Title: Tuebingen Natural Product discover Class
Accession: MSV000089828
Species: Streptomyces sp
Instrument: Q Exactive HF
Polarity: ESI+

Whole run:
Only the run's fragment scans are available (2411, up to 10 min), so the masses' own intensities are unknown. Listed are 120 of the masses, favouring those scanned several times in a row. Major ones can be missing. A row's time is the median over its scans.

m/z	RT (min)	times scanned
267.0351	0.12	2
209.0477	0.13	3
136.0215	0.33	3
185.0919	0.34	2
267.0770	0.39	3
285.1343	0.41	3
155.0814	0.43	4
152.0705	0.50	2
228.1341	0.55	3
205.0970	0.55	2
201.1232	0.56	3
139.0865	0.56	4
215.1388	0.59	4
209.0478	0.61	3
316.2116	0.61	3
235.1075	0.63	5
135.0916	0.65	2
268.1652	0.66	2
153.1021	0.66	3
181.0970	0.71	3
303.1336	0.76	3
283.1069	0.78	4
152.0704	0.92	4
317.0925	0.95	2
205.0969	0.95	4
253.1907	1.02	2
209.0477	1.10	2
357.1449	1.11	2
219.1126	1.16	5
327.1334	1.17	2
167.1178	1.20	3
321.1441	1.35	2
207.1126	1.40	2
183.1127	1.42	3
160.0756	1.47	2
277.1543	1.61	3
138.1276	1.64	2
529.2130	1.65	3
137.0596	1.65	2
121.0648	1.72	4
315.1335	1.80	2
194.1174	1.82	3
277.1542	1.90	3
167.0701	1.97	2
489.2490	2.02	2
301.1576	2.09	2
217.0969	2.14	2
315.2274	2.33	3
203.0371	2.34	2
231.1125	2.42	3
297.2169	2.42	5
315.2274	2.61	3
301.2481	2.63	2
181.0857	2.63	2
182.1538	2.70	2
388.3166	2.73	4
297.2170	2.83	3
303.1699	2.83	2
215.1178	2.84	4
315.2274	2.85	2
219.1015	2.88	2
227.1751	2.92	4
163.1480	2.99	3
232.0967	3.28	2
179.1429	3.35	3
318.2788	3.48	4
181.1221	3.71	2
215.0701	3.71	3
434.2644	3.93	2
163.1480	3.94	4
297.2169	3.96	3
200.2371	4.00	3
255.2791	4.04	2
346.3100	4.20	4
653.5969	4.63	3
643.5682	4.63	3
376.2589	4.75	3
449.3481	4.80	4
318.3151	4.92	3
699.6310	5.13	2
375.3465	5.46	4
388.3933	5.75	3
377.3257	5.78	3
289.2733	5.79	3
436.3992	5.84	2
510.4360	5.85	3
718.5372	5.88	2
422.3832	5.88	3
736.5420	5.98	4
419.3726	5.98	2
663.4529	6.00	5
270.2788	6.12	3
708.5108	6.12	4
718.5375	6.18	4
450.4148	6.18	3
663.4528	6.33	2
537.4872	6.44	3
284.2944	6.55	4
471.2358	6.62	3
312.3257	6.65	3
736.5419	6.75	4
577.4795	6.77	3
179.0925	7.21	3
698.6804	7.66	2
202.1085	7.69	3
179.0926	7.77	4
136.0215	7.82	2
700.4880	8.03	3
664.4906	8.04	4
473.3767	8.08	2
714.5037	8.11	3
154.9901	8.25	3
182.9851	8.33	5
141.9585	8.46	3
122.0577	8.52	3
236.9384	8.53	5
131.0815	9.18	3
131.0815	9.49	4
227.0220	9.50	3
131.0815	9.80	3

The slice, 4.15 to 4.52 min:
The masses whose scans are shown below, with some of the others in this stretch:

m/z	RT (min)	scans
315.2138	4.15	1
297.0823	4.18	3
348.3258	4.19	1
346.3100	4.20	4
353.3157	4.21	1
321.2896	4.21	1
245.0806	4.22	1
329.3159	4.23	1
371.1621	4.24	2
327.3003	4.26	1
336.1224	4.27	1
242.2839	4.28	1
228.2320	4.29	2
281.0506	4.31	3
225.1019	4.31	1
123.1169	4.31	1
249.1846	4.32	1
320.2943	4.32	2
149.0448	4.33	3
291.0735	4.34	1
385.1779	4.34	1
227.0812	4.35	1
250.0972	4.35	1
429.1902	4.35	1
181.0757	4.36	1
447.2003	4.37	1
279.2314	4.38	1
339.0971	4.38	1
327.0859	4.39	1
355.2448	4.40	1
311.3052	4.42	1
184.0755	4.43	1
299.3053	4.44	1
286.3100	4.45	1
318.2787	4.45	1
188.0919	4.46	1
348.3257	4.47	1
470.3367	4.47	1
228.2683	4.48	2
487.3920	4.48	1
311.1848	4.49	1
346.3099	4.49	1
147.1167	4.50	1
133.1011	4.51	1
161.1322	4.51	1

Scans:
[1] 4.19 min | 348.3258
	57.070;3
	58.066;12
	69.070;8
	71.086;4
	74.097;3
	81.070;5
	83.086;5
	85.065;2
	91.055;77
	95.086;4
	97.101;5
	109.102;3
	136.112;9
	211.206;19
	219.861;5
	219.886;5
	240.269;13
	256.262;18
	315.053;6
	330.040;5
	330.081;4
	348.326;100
C23H42NO+; most likely C23H42NO as [M]+. No structure assigned. Likely class: Benzene and substituted derivatives.
Peak assignments: m/z 348.326 C23H42NO+ (precursor) | m/z 240.269 C16H34N+ | m/z 211.206 C14H27O+ | m/z 136.112 C9H14N+ | m/z 97.101 C7H13+ | m/z 95.086 C7H11+ | m/z 91.055 C7H7+ | m/z 83.086 C6H11+ | m/z 81.070 C6H9+ | m/z 71.086 C5H11+ | m/z 69.070 C5H9+ | m/z 58.066 C3H8N+ | m/z 57.070 C4H9+
Structure candidates for C23H42NO [M]+, most likely first: CCCCCCCCCCCCC(O)C[N+](C)(C)Cc1ccccc1 (in silico) 0.08 | CC(O)CCCCCCCCCCCC[N+](C)(C)Cc1ccccc1 (in silico) 0.03 | something else 0.89

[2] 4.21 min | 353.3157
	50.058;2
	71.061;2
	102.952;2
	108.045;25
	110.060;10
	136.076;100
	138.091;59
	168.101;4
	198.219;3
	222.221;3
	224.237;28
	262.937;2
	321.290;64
Best ion formula, uncertain: C21H41N2O2+.
Peak assignments: m/z 321.290 C20H37N2O+ (CH4O lost) | m/z 224.237 C15H30N+ | m/z 168.101 C9H14NO2+ | m/z 138.091 C8H12NO+ | m/z 136.076 C8H10NO+ | m/z 110.060 C6H8NO+ | m/z 108.045 C6H6NO+

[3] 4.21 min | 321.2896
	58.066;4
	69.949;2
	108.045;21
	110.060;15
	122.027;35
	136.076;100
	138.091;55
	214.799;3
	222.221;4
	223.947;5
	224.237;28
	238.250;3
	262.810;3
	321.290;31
Best ion formula, uncertain: C20H37N2O+.
Peak assignments: m/z 321.290 C20H37N2O+ (precursor) | m/z 224.237 C15H30N+ (C5H7NO lost) | m/z 138.091 C8H12NO+ | m/z 136.076 C8H10NO+ | m/z 110.060 C6H8NO+ | m/z 108.045 C6H6NO+ | m/z 58.066 C3H8N+

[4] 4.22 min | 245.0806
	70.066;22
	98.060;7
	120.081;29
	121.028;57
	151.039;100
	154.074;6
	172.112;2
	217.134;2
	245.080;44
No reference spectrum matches. Formula: undetermined. By mass alone: 151.039 C8H7O3+, 98.060 C5H8NO+.

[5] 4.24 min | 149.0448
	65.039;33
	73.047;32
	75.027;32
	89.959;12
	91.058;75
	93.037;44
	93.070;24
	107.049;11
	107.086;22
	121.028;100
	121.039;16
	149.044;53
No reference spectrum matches. Formula: undetermined.

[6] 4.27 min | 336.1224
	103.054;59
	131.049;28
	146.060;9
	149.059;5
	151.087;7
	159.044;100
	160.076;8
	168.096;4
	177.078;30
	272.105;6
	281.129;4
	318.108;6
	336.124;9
Best ion formula, uncertain: C20H18NO4+.
Peak assignments: m/z 336.124 C20H18NO4+ (precursor) | m/z 177.078 C10H11NO2+• | m/z 160.076 C10H10NO+ | m/z 159.044 C10H7O2+ | m/z 149.059 C9H9O2+ | m/z 146.060 C9H8NO+ | m/z 131.049 C9H7O+ | m/z 103.054 C8H7+

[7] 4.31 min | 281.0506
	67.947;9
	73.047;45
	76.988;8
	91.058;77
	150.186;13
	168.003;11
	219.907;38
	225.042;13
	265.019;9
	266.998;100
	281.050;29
Likely siloxane background ion.

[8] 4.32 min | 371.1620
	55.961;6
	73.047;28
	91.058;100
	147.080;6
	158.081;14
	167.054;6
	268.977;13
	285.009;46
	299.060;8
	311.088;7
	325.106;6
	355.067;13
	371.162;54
Likely siloxane background ion.

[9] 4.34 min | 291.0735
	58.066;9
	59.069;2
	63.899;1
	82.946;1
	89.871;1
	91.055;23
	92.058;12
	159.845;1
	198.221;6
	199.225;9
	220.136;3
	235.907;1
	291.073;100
The ion is C15H12N2NaO3+. Another ion of the same compound would help confirm this.

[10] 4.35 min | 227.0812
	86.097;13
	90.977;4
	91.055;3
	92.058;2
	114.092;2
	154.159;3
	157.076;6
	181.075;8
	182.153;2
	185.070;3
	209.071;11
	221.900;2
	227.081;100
Best ion formula, uncertain: C13H11N2O2+.
Peak assignments: m/z 227.081 C13H11N2O2+ (precursor) | m/z 209.071 C13H9N2O+ (H2O lost) | m/z 185.070 C11H9N2O+ (C2H2O lost) | m/z 181.075 C12H9N2+ (CH2O2 lost) | m/z 157.076 C10H9N2+ (C3H2O2 lost) | m/z 91.055 C7H7+
Structure candidates for C13H10N2O2 [M+H]+, most likely first: Sphecoline G, CC(=O)c1nc(O)cc2c1[nH]c1ccccc12 0.06 | 9-aminoacridine-2,4-diol, Nc1c2ccccc2nc2c(O)cc(O)cc12 0.04 | something else 0.90

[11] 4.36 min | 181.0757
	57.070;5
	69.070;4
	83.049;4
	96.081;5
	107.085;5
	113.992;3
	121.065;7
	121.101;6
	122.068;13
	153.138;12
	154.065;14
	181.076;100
Best ion formula, uncertain: C12H9N2+.

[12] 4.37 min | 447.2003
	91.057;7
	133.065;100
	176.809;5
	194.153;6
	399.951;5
Best ion formula, uncertain: C24H31O8+. Another ion of the same compound would help confirm this.
Peak assignments: m/z 133.065 C9H9O+

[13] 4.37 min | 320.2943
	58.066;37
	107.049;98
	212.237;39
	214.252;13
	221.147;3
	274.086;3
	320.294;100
C21H38NO+; most likely C21H38NO as [M]+. No structure assigned. Likely class: Benzene and substituted derivatives.
Peak assignments: m/z 320.294 C21H38NO+ (precursor) | m/z 214.252 C14H32N+ | m/z 212.237 C14H30N+ | m/z 107.049 C7H7O+ | m/z 58.066 C3H8N+
Structure candidates for C21H38NO [M]+, most likely first: dodecyl-[(3-hydroxyphenyl)methyl]-dimethylazanium, CCCCCCCCCCCC[N+](C)(C)Cc1cccc(O)c1 0.28 | CCCCCCCCCCCC[N+](C)(C)C(O)c1ccccc1 (in silico) 0.12 | something else 0.60

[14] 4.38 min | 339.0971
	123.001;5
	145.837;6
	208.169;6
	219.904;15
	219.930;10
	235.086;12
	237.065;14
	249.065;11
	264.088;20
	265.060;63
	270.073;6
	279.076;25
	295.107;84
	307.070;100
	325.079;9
Best ion formula, uncertain: C18H15N2O5+.

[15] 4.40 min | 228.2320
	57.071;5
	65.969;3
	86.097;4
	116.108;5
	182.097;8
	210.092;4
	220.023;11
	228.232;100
Best ion formula, uncertain: C14H30NO+.

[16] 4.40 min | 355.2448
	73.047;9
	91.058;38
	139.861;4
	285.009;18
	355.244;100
Likely siloxane background ion.

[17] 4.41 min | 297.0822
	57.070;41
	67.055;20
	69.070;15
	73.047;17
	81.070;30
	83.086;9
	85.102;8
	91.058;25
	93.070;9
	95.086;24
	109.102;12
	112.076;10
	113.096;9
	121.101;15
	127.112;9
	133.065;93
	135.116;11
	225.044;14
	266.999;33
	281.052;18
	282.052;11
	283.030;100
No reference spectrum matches. Formula: undetermined. By mass alone: 112.076 C6H10NO+, 95.086 C7H11+, 93.070 C7H9+, 83.086 C6H11+, 81.070 C6H9+, 67.055 C5H7+.

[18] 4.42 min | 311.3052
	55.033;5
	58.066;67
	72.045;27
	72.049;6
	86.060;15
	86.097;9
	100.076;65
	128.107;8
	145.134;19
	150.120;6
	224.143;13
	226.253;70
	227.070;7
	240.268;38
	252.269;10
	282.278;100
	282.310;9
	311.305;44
C19H39N2O+; most likely C19H38N2O as [M+H]+. No structure assigned.
Peak assignments: m/z 311.305 C19H39N2O+ (precursor) | m/z 282.278 C18H36NO+ (CH3N lost) | m/z 252.269 C17H34N+ (C2H5NO lost) | m/z 240.268 C16H34N+ (C3H5NO lost) | m/z 226.253 C15H32N+ (C4H7NO lost) | m/z 145.134 C7H17N2O+ | m/z 128.107 C7H14NO+ | m/z 100.076 C5H10NO+ | m/z 86.097 C5H12N+ | m/z 86.060 C4H8NO+ | m/z 72.045 C3H6NO+ | m/z 58.066 C3H8N+

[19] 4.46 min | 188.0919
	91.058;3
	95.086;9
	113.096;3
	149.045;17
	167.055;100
Likely siloxane background ion.

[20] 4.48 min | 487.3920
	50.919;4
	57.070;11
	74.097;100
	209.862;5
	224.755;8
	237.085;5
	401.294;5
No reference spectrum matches. Tentative formulas, best first: C27H55N2O3S+, score 0.11. By mass alone: 74.097 C4H12N+.

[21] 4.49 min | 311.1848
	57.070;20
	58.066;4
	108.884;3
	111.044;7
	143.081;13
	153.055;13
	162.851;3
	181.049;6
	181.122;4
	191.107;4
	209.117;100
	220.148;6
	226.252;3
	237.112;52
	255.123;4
C17H27O5+; most likely C17H26O5 as [M+H]+. No structure assigned.
Peak assignments: m/z 237.112 C13H17O4+ (C4H10O lost) | m/z 209.117 C12H17O3+ | m/z 191.107 C12H15O2+ | m/z 181.049 C9H9O4+ | m/z 153.055 C8H9O3+ | m/z 111.044 C6H7O2+ | m/z 57.070 C4H9+

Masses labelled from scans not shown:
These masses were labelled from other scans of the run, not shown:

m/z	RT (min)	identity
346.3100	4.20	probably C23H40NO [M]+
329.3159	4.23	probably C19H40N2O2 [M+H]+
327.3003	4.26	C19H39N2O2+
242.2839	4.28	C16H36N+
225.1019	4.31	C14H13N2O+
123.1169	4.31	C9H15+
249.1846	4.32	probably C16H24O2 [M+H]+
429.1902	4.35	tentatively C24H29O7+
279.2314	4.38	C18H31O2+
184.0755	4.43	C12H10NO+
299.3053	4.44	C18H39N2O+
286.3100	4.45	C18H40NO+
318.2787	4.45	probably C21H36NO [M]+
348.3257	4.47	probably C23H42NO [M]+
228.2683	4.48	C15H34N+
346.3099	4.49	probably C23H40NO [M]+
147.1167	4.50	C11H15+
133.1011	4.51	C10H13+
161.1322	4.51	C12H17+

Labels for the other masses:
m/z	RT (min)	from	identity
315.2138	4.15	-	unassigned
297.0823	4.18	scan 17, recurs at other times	unassigned (perhaps background, or a peak's tail)
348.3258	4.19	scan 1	probably C23H42NO [M]+
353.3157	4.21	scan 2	tentatively C21H41N2O2+
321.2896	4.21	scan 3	tentatively C20H37N2O+
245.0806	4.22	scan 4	unassigned
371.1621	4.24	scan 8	probably a siloxane background ion
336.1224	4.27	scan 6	tentatively C20H18NO4+
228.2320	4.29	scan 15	tentatively C14H30NO+
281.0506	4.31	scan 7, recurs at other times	probably a siloxane background ion (perhaps background, or a peak's tail)
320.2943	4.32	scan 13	probably C21H38NO [M]+
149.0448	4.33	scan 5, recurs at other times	unassigned (perhaps background, or a peak's tail)
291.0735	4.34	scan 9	probably C15H12N2NaO3+
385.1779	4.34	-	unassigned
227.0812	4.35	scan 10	tentatively C13H11N2O2+
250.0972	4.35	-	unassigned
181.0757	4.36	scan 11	tentatively C12H9N2+
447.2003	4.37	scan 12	tentatively C24H31O8+
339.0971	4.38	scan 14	tentatively C18H15N2O5+
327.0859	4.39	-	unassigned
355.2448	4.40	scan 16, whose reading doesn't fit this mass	unassigned
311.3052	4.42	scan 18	probably C19H38N2O [M+H]+
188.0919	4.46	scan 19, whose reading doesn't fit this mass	unassigned
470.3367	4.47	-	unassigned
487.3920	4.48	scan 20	unassigned
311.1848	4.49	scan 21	probably C17H26O5 [M+H]+